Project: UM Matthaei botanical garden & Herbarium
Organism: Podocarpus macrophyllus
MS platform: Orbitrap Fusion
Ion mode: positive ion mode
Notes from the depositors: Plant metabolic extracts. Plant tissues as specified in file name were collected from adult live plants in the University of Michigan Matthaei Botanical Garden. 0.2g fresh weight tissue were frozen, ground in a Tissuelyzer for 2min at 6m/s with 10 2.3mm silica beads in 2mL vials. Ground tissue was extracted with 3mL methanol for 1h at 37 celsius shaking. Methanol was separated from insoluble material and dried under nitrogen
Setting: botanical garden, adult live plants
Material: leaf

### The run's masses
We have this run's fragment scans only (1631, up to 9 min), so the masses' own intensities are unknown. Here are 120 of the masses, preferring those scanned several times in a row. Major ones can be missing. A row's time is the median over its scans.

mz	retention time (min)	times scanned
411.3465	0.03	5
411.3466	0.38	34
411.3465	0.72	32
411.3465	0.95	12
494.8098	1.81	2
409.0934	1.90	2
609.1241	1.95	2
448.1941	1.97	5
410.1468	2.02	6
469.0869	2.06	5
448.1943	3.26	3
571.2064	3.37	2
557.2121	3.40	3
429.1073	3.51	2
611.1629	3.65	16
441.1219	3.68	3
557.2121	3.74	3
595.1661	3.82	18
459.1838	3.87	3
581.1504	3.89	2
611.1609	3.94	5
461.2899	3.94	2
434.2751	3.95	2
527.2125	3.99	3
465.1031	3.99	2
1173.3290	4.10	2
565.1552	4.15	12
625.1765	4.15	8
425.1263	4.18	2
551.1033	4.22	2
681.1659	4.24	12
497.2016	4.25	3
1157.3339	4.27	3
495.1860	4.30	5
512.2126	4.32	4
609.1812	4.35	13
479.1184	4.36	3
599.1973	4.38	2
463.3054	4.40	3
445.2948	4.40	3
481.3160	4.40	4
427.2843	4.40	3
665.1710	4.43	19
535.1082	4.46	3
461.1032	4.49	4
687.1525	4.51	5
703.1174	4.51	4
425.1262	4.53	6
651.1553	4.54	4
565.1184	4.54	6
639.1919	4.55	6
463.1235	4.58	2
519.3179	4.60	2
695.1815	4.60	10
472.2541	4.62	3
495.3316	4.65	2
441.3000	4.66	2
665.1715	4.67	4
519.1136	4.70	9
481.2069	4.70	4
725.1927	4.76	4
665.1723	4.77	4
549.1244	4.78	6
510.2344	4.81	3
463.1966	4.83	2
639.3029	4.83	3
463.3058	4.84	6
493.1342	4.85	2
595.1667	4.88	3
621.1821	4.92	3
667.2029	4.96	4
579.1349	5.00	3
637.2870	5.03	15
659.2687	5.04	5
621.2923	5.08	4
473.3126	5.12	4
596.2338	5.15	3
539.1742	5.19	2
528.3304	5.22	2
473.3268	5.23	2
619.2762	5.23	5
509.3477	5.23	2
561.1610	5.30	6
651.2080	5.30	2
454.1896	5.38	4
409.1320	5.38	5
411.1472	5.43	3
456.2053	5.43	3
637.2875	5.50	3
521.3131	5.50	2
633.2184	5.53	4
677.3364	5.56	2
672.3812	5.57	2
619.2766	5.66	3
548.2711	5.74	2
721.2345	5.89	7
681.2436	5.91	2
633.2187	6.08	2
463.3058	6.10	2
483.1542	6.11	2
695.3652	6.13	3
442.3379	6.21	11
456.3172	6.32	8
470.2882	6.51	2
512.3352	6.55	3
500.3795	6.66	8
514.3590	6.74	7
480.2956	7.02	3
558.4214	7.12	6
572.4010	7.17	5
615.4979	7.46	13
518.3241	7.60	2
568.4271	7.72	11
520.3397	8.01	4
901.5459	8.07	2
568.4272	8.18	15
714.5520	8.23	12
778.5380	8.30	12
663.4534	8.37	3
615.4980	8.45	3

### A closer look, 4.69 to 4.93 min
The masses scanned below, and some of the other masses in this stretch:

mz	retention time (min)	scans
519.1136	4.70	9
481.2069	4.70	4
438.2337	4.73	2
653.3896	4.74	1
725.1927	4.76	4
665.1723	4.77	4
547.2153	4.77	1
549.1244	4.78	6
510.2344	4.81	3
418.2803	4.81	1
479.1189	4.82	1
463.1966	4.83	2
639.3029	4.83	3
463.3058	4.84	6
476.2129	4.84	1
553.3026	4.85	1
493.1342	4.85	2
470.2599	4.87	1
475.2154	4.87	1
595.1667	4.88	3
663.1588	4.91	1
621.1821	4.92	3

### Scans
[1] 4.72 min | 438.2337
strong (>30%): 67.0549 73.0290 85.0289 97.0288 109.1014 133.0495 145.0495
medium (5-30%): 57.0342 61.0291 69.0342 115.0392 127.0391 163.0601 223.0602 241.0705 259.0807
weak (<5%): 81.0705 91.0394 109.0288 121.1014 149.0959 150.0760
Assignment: Ion C19H36NO10+, likely [M+NH4]+ of C19H32O10; structure open. Likely class: Fatty Acyls.
Chance of each structure for C19H32O10 [M+NH4]+: C=CC(CCC=CC)OC1OC(COC2OCC(O)C(O)C2O)C(O)C(O)C1O (in silico), p=0.13 | something else, p=0.87
Peaks: 57.0342: C3H5O+ | 61.0291: C2H5O2+ | 67.0549: C5H7+ | 69.0342: C4H5O+ | 73.0290: C3H5O2+ | 81.0705: C6H9+ | 85.0289: C4H5O2+ | 97.0288: C5H5O2+ | 109.1014: C8H13+ | 115.0392: C5H7O3+ | 127.0391: C6H7O3+ | 133.0495: C5H9O4+ | 145.0495: C6H9O4+ | 150.0760: C5H12NO4+ | 163.0601: C6H11O5+ | 223.0602: C11H11O5+

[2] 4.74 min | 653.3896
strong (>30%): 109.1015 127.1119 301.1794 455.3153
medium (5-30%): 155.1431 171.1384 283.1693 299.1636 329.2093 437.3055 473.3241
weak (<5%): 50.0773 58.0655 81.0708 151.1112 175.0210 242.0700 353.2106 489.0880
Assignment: Tentatively CCC(CC(O)C(C)(O)C1CCC2(O)C3=CC(=O)C4CC(O)C(O)CC4(C)C3CCC12C)C(C)(C)OC1OC(CO)C(O)C(O)C1O or a related isomer (C35H58O12, [M+H-H2O]+). Likely class: Steroids and steroid derivatives.
Peaks: 109.1015: C8H13+ | 127.1119: C8H15O+ | 155.1431: C10H19O+ | 171.1384: C10H19O2+ | 283.1693: C19H23O2+ | 299.1636: C19H23O3+ | 301.1794: C19H25O3+ | 353.2106: C23H29O3+ | 455.3153: C29H43O4+

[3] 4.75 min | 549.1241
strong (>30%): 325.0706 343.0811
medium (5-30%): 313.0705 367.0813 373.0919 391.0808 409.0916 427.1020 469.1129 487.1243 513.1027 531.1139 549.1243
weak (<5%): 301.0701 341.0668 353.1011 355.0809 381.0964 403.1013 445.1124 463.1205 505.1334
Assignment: Ion formula C25H25O14+; adduct and structure open. Likely class: Flavonoids.
Peaks: 301.0701: C16H13O6+ | 313.0705: C17H13O6+ | 325.0706: C18H13O6+ | 343.0811: C18H15O7+ | 367.0813: C20H15O7+ | 373.0919: C19H17O8+ | 381.0964: C21H17O7+ | 391.0808: C22H15O7+ | 409.0916: C22H17O8+ | 427.1020: C22H19O9+ | 445.1124: C22H21O10+ | 469.1129: C24H21O10+ loss of CH4O4 | 487.1243: C24H23O11+ loss of CH2O3 | 513.1027: C25H21O12+ loss of 2 H2O | 531.1139: C25H23O13+ loss of H2O | 549.1243: C25H25O14+ precursor

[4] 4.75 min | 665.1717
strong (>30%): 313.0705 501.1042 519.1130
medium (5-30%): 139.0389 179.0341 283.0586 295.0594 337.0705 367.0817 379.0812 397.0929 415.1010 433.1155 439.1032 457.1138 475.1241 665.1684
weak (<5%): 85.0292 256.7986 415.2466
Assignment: Ion C30H33O17+, likely [M+H]+ of C30H32O17; structure open.
Chance of each structure for C30H32O17 [M+H]+: CC1OC(OC2C(c3c(O)cc(O)c4c(=O)cc(-c5ccc(O)cc5)oc34)OC(COC(=O)CC(=O)O)C(O)C2O)C(O)C(O)C1O (in silico), p=0.19 | something else, p=0.81
Peaks: 85.0292: C4H5O2+ | 139.0389: C7H7O3+ | 179.0341: C9H7O4+ | 313.0705: C17H13O6+ | 337.0705: C19H13O6+ | 367.0817: C20H15O7+ | 379.0812: C21H15O7+ | 397.0929: C21H17O8+ | 439.1032: C23H19O9+ | 457.1138: C23H21O10+ | 475.1241: C23H23O11+ | 501.1042: C24H21O12+ | 519.1130: C24H23O13+ | 665.1684: C30H33O17+ precursor

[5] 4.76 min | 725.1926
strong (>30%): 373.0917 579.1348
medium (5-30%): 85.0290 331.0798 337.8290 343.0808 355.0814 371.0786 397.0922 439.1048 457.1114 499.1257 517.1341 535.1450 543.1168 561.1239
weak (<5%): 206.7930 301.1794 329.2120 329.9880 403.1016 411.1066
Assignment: Ion C32H37O19+, likely [M+H]+ of C32H36O19; structure open. Likely class: Flavonoids.
Peaks: 85.0290: C4H5O2+ | 301.1794: C19H25O3+ | 343.0808: C18H15O7+ | 355.0814: C19H15O7+ | 373.0917: C19H17O8+ | 397.0922: C21H17O8+ | 517.1341: C25H25O12+ | 535.1450: C25H27O13+ | 561.1239: C26H25O14+ | 579.1348: C26H27O15+

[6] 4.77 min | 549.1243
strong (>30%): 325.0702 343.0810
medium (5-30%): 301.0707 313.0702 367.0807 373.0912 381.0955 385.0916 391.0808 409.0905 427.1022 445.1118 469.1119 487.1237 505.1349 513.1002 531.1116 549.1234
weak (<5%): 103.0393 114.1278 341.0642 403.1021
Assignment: Ion C25H25O14+, likely [M+H]+ of C25H24O14; structure open. Likely class: Flavonoids.
Peaks: 301.0707: C16H13O6+ | 313.0702: C17H13O6+ | 325.0702: C18H13O6+ | 343.0810: C18H15O7+ | 367.0807: C20H15O7+ | 373.0912: C19H17O8+ | 385.0916: C20H17O8+ | 391.0808: C22H15O7+ | 403.1021: C20H19O9+ | 427.1022: C22H19O9+ | 487.1237: C24H23O11+ loss of CH2O3 | 505.1349: C24H25O12+ loss of CO2 | 549.1234: C25H25O14+ precursor

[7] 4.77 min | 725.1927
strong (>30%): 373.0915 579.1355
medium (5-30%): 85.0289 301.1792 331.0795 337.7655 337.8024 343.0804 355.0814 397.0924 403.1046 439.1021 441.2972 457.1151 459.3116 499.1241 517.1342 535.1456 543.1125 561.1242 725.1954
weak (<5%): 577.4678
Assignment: Ion C32H37O19+, likely [M+H]+ of C32H36O19; structure open. Likely class: Flavonoids.
Peaks: 85.0289: C4H5O2+ | 301.1792: C19H25O3+ | 355.0814: C19H15O7+ | 373.0915: C19H17O8+ | 397.0924: C21H17O8+ | 439.1021: C23H19O9+ | 499.1241: C25H23O11+ | 517.1342: C25H25O12+ | 535.1456: C25H27O13+ | 543.1125: C26H23O13+ | 561.1242: C26H25O14+ | 579.1355: C26H27O15+ | 725.1954: C32H37O19+ precursor

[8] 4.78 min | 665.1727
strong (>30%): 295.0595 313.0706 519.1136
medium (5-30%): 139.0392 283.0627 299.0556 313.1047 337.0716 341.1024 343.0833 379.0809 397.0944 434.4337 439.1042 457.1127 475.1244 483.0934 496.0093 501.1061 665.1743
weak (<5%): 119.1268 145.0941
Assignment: Ion C30H33O17+, likely [M+H]+ of C30H32O17; structure open.
Chance of each structure for C30H32O17 [M+H]+: CC1OC(OC2C(c3c(O)cc(O)c4c(=O)cc(-c5ccc(O)cc5)oc34)OC(COC(=O)CC(=O)O)C(O)C2O)C(O)C(O)C1O (in silico), p=0.19 | something else, p=0.81
Peaks: 139.0392: C7H7O3+ | 295.0595: C17H11O5+ | 299.0556: C16H11O6+ | 313.0706: C17H13O6+ | 337.0716: C19H13O6+ | 341.1024: C19H17O6+ | 379.0809: C21H15O7+ | 439.1042: C23H19O9+ | 457.1127: C23H21O10+ | 475.1244: C23H23O11+ | 483.0934: C24H19O11+ | 519.1136: C24H23O13+ | 665.1743: C30H33O17+ precursor

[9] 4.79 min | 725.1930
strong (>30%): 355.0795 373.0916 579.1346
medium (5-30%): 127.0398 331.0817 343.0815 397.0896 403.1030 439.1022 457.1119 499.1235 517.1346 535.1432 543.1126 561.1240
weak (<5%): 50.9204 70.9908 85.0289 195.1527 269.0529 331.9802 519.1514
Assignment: Ion C32H37O19+, likely [M+H]+ of C32H36O19; structure open. Likely class: Flavonoids.
Peaks: 85.0289: C4H5O2+ | 127.0398: C6H7O3+ | 331.0817: C17H15O7+ | 343.0815: C18H15O7+ | 373.0916: C19H17O8+ | 403.1030: C20H19O9+ | 439.1022: C23H19O9+ | 499.1235: C25H23O11+ | 517.1346: C25H25O12+ | 519.1514: C25H27O12+ | 543.1126: C26H23O13+ | 561.1240: C26H25O14+ | 579.1346: C26H27O15+

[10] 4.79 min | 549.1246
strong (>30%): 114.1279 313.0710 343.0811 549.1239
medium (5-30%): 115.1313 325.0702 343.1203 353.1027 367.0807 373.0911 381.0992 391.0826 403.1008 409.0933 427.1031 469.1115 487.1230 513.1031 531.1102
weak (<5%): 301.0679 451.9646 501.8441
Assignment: Ion C25H25O14+, likely [M+H]+ of C25H24O14; structure open. Likely class: Flavonoids.
Peaks: 313.0710: C17H13O6+ | 325.0702: C18H13O6+ | 343.0811: C18H15O7+ | 353.1027: C20H17O6+ | 367.0807: C20H15O7+ | 391.0826: C22H15O7+ | 409.0933: C22H17O8+ | 427.1031: C22H19O9+ | 487.1230: C24H23O11+ loss of CH2O3 | 513.1031: C25H21O12+ loss of 2 H2O | 549.1239: C25H25O14+ precursor

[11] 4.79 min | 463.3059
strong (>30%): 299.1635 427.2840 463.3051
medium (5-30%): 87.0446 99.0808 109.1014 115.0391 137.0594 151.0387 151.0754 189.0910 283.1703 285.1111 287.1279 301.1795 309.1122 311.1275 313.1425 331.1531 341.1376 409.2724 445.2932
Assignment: Ion formula C27H43O6+; adduct and structure open. Likely class: Steroids and steroid derivatives.
Chance of each structure: Ecdysterone, CC(C)(O)CCC(O)C(C)(O)C1CCC2(O)C3=CC(=O)C4CC(O)C(O)CC4(C)C3CCC12C as [M+H-H2O]+, p=0.22 | CC(C)(O)CCC(O)C(C)(O)C1CCC2C3=CC(=O)C4CC(O)C(O)CC4(C)C3=CCC21C as [M+H]+, p=0.08 | Podecdysone B, CC(C)(O)CCC(O)C(C)(O)C1CC=C2C3=C(CCC21C)C1(C)CC(O)C(O)CC1C(=O)C3 as [M+H]+, p=0.06 | something else, p=0.64
Peaks: 87.0446: C4H7O2+ | 99.0808: C6H11O+ | 109.1014: C8H13+ | 115.0391: C5H7O3+ | 137.0594: C8H9O2+ | 151.0387: C8H7O3+ | 151.0754: C9H11O2+ | 189.0910: C12H13O2+ | 301.1795: C19H25O3+ | 427.2840: C27H39O4+ loss of 2 H2O | 463.3051: C27H43O6+ precursor

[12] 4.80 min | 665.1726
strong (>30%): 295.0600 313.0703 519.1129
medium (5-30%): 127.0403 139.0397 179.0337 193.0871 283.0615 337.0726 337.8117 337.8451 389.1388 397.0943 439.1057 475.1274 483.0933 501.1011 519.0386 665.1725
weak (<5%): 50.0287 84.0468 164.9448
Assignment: Ion C30H33O17+, likely [M+H]+ of C30H32O17; structure open.
Chance of each structure for C30H32O17 [M+H]+: CC1OC(OC2C(c3c(O)cc(O)c4c(=O)cc(-c5ccc(O)cc5)oc34)OC(COC(=O)CC(=O)O)C(O)C2O)C(O)C(O)C1O (in silico), p=0.19 | something else, p=0.81
Peaks: 139.0397: C7H7O3+ | 179.0337: C9H7O4+ | 193.0871: C11H13O3+ | 295.0600: C17H11O5+ | 313.0703: C17H13O6+ | 389.1388: C24H21O5+ | 483.0933: C24H19O11+ | 519.1129: C24H23O13+ | 665.1725: C30H33O17+ precursor

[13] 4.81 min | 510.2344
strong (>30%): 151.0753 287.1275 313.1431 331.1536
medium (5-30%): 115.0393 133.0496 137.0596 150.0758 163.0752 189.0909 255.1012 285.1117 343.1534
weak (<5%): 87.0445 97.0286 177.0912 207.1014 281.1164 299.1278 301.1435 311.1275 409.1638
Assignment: Tentatively COc1cc(C2Oc3c(OC)cc(CCCO)cc3C2COC2OCC(O)C(O)C2O)ccc1O or a related isomer (C25H32O10, [M+NH4]+). Likely class: 2-arylbenzofuran flavonoids.
Chance of each structure for C25H32O10 [M+NH4]+: COc1cc(C2Oc3c(OC)cc(CCCO)cc3C2COC2OCC(O)C(O)C2O)ccc1O, p=0.09 | COc1cc(C2Oc3c(OC)cc(CCCO)cc3C2COC2OC(CO)C(O)C2O)ccc1O, p=0.03 | something else, p=0.88
Peaks: 115.0393: C5H7O3+ | 133.0496: C5H9O4+ | 137.0596: C8H9O2+ | 150.0758: C5H12NO4+ | 151.0753: C9H11O2+ | 163.0752: C10H11O2+ | 177.0912: C11H13O2+ | 189.0909: C12H13O2+ | 255.1012: C16H15O3+ | 285.1117: C17H17O4+ | 287.1275: C17H19O4+ | 313.1431: C19H21O4+ | 331.1536: C19H23O5+

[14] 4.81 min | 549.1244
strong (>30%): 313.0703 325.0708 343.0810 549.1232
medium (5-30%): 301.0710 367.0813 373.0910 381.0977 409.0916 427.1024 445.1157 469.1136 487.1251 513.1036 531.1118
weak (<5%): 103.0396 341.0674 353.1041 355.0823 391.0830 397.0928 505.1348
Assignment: Ion C25H25O14+, likely [M+H]+ of C25H24O14; structure open. Likely class: Flavonoids.
Peaks: 301.0710: C16H13O6+ | 313.0703: C17H13O6+ | 325.0708: C18H13O6+ | 343.0810: C18H15O7+ | 367.0813: C20H15O7+ | 381.0977: C21H17O7+ | 409.0916: C22H17O8+ | 427.1024: C22H19O9+ | 469.1136: C24H21O10+ loss of CH4O4 | 487.1251: C24H23O11+ loss of CH2O3 | 505.1348: C24H25O12+ loss of CO2 | 513.1036: C25H21O12+ loss of 2 H2O | 549.1232: C25H25O14+ precursor

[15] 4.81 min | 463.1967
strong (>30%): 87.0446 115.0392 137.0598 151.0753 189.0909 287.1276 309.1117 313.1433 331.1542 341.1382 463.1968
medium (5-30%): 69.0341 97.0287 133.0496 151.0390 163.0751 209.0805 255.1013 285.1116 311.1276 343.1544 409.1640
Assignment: Tentative composition C24H31O9+.
Peaks: 69.0341: C4H5O+ | 87.0446: C4H7O2+ | 97.0287: C5H5O2+ | 115.0392: C5H7O3+ | 133.0496: C5H9O4+ | 137.0598: C8H9O2+ | 151.0390: C8H7O3+ | 151.0753: C9H11O2+ | 163.0751: C10H11O2+ | 189.0909: C12H13O2+ | 209.0805: C11H13O4+ | 255.1013: C16H15O3+ | 285.1116: C17H17O4+ | 287.1276: C17H19O4+ | 311.1276: C19H19O4+ | 313.1433: C19H21O4+ | 331.1542: C19H23O5+ | 341.1382: C20H21O5+ | 343.1544: C20H23O5+ | 409.1640: C24H25O6+ loss of 3 H2O | 463.1968: C24H31O9+ precursor

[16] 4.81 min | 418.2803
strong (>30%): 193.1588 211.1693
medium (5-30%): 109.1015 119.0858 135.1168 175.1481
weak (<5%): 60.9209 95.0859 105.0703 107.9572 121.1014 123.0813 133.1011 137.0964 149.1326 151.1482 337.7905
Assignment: Ion C21H40NO7+, likely [M+NH4]+ of C21H36O7; structure open.
Peaks: 109.1015: C8H13+ | 119.0858: C9H11+ | 135.1168: C10H15+ | 175.1481: C13H19+ | 193.1588: C13H21O+ | 211.1693: C13H23O2+

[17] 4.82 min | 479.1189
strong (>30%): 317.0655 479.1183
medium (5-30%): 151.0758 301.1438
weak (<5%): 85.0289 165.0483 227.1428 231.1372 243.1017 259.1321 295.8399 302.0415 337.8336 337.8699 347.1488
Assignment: Ion formula C22H23O12+; adduct and structure open. Likely class: Flavonoids.
Peaks: 151.0758: C9H11O2+ | 243.1017: C15H15O3+ | 301.1438: C18H21O4+ | 317.0655: C16H13O7+ | 347.1488: C19H23O6+ | 479.1183: C22H23O12+ precursor

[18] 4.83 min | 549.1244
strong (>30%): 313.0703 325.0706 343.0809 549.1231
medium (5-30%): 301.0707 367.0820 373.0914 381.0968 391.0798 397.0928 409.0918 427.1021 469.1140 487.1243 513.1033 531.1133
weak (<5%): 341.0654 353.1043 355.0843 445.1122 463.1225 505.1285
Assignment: Ion C25H25O14+, likely [M+H]+ of C25H24O14; structure open. Likely class: Flavonoids.
Peaks: 301.0707: C16H13O6+ | 313.0703: C17H13O6+ | 325.0706: C18H13O6+ | 341.0654: C18H13O7+ | 343.0809: C18H15O7+ | 367.0820: C20H15O7+ | 373.0914: C19H17O8+ | 381.0968: C21H17O7+ | 397.0928: C21H17O8+ | 409.0918: C22H17O8+ | 427.1021: C22H19O9+ | 469.1140: C24H21O10+ loss of CH4O4 | 487.1243: C24H23O11+ loss of CH2O3 | 513.1033: C25H21O12+ loss of 2 H2O | 531.1133: C25H23O13+ loss of H2O | 549.1231: C25H25O14+ precursor

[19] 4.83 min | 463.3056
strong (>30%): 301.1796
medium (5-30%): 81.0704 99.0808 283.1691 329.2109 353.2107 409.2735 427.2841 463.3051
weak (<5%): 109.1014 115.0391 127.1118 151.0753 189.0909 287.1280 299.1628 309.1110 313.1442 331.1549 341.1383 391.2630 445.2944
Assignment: Ion formula C27H43O6+; adduct and structure open. Likely class: Steroids and steroid derivatives.
Peaks: 81.0704: C6H9+ | 99.0808: C6H11O+ | 151.0753: C9H11O2+ | 301.1796: C19H25O3+ | 329.2109: C21H29O3+ | 409.2735: C27H37O3+ loss of 3 H2O | 427.2841: C27H39O4+ loss of 2 H2O | 463.3051: C27H43O6+ precursor

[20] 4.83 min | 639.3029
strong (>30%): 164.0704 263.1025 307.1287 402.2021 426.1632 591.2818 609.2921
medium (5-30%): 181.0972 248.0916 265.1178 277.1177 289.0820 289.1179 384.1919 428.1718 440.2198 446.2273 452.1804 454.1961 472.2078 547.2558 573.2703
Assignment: Candidate ion formulas, none certain: C33H43N4O9+ 0.23. Neutral losses: CH2O to 609.2921.

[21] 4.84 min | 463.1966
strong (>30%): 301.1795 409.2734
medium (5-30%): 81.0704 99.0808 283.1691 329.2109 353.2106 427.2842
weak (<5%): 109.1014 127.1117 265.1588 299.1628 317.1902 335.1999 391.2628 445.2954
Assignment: Tentative composition C24H31O9+. Another ion of the same compound would help confirm this.
Peaks: 81.0704: C6H9+ | 99.0808: C6H11O+ | 283.1691: C19H23O2+ | 301.1795: C19H25O3+ | 329.2109: C21H29O3+

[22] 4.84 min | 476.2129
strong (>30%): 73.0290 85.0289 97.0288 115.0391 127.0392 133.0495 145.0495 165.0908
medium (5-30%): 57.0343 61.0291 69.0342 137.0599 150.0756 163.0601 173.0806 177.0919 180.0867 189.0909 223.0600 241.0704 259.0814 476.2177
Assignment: Ion C21H34NO11+, likely [M+NH4]+ of C21H30O11; structure open. Likely class: Organooxygen compounds.
Chance of each structure for C21H30O11 [M+NH4]+: Gein, C=CCc1ccc(OC2OC(COC3OCC(O)C(O)C3O)C(O)C(O)C2O)c(OC)c1, p=0.44 | something else, p=0.56
Peaks: 57.0343: C3H5O+ | 61.0291: C2H5O2+ | 69.0342: C4H5O+ | 73.0290: C3H5O2+ | 85.0289: C4H5O2+ | 97.0288: C5H5O2+ | 115.0391: C5H7O3+ | 127.0392: C6H7O3+ | 133.0495: C5H9O4+ | 137.0599: C8H9O2+ | 145.0495: C6H9O4+ | 150.0756: C5H12NO4+ | 163.0601: C6H11O5+ | 165.0908: C10H13O2+ | 173.0806: C8H13O4+ | 177.0919: C11H13O2+ | 180.0867: C6H14NO5+ | 189.0909: C12H13O2+ | 223.0600: C11H11O5+ | 241.0704: C11H13O6+ | 259.0814: C11H15O7+ | 476.2177: C21H34NO11+ precursor

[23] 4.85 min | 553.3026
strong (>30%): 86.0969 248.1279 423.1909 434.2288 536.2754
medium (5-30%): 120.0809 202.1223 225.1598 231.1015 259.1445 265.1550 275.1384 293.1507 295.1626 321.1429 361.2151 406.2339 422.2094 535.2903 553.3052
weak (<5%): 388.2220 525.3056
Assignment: Ion formula C30H41N4O6+; adduct and structure open.
Peaks: 86.0969: C5H12N+ | 120.0809: C8H10N+ | 202.1223: C13H16NO+ | 225.1598: C12H21N2O2+ | 231.1015: C14H15O3+ | 248.1279: C14H18NO3+ | 259.1445: C15H19N2O2+ | 265.1550: C14H21N2O3+ | 293.1507: C15H21N2O4+ | 361.2151: C23H27N3O+• | 406.2339: C21H32N3O5+ | 423.1909: C24H27N2O5+ | 434.2288: C22H32N3O6+ | 536.2754: C30H38N3O6+ loss of NH3 | 553.3052: C30H41N4O6+ precursor

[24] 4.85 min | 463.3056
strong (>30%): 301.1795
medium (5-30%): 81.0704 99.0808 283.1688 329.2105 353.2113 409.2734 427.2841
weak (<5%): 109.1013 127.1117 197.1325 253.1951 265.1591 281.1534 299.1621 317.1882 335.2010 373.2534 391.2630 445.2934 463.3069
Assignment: [M+H-H2O]+ of Ecdysterone (C27H44O7); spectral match. CC(C)(O)CCC(O)C(C)(O)C1CCC2(O)C3=CC(=O)C4CC(O)C(O)CC4(C)C3CCC12C. Compound class: Lipids and lipid-like molecules / Steroids and steroid derivatives.
Peaks: 81.0704: C6H9+ | 99.0808: C6H11O+ | 109.1013: C8H13+ | 127.1117: C8H15O+ | 253.1951: C19H25+ | 301.1795: C19H25O3+ | 373.2534: C27H33O+ | 391.2630: C27H35O2+ | 409.2734: C27H37O3+ loss of 3 H2O | 427.2841: C27H39O4+ loss of 2 H2O | 463.3069: C27H43O6+ precursor

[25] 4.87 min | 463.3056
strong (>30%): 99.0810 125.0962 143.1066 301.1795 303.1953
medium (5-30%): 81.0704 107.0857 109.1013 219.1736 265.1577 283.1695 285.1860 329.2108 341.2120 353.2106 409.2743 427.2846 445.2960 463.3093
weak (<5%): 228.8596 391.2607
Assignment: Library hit: Ecdysterone; C27H44O7; [M+H-H2O]+; C12CCC3(C)C(C(C)(O)C(O)CCC(C)(C)O)CCC3(O)C1=CC(=O)C1CC(O)C(O)CC12C. Belongs to Lipids and lipid-like molecules / Steroids and steroid derivatives.
Peaks: 81.0704: C6H9+ | 99.0810: C6H11O+ | 107.0857: C8H11+ | 109.1013: C8H13+ | 125.0962: C8H13O+ | 143.1066: C8H15O2+ | 285.1860: C19H25O2+ | 301.1795: C19H25O3+ | 303.1953: C19H27O3+ | 329.2108: C21H29O3+ | 409.2743: C27H37O3+ loss of 3 H2O | 427.2846: C27H39O4+ loss of 2 H2O | 445.2960: C27H41O5+ loss of H2O | 463.3093: C27H43O6+ precursor

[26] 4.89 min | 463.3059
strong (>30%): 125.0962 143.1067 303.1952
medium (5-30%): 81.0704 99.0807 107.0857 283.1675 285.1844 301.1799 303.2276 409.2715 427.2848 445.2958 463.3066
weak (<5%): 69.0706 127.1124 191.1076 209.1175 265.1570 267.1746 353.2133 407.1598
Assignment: Ion formula C27H43O6+; adduct and structure open. Likely class: Steroids and steroid derivatives.
Peaks: 69.0706: C5H9+ | 81.0704: C6H9+ | 99.0807: C6H11O+ | 107.0857: C8H11+ | 125.0962: C8H13O+ | 143.1067: C8H15O2+ | 209.1175: C12H17O3+ | 285.1844: C19H25O2+ | 301.1799: C19H25O3+ | 303.1952: C19H27O3+ | 427.2848: C27H39O4+ loss of 2 H2O | 445.2958: C27H41O5+ loss of H2O | 463.3066: C27H43O6+ precursor

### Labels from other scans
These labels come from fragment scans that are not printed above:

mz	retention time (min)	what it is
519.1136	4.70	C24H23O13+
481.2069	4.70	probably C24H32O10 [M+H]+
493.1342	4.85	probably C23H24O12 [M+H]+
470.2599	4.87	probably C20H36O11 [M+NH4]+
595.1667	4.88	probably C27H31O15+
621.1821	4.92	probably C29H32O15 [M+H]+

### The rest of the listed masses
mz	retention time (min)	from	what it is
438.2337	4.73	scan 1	probably C19H32O10 [M+NH4]+
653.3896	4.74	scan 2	tentatively CCC(CC(O)C(C)(O)C1CCC2(O)C3=CC(=O)C4CC(O)C(O)CC4(C)C3CCC12C)C(C)(C)OC1OC(CO)C(O)C(O)C1O or an isomer, C35H58O12 [M+H-H2O]+
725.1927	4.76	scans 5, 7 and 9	probably C32H36O19 [M+H]+
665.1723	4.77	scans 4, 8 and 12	probably C30H32O17 [M+H]+
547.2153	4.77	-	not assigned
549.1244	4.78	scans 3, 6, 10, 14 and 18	probably C25H24O14 [M+H]+
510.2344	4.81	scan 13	tentatively COc1cc(C2Oc3c(OC)cc(CCCO)cc3C2COC2OCC(O)C(O)C2O)ccc1O or an isomer, C25H32O10 [M+NH4]+
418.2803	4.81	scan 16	probably C21H36O7 [M+NH4]+
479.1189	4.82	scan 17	C22H23O12+
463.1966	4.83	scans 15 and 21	tentatively C24H31O9+
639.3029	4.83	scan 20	not assigned
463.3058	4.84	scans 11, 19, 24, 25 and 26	putatively Ecdysterone, C27H44O7 [M+H-H2O]+
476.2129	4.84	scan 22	probably C21H30O11 [M+NH4]+
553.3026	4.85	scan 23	C30H41N4O6+
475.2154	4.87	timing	probably [M+Na]+ of the molecule that gives 470.2599 (C20H36O11)
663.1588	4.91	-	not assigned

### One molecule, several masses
- At 4.87 min, 2 masses probably come from one molecule, C20H36O11: 470.2599 [M+NH4]+ and 475.2154 [M+Na]+.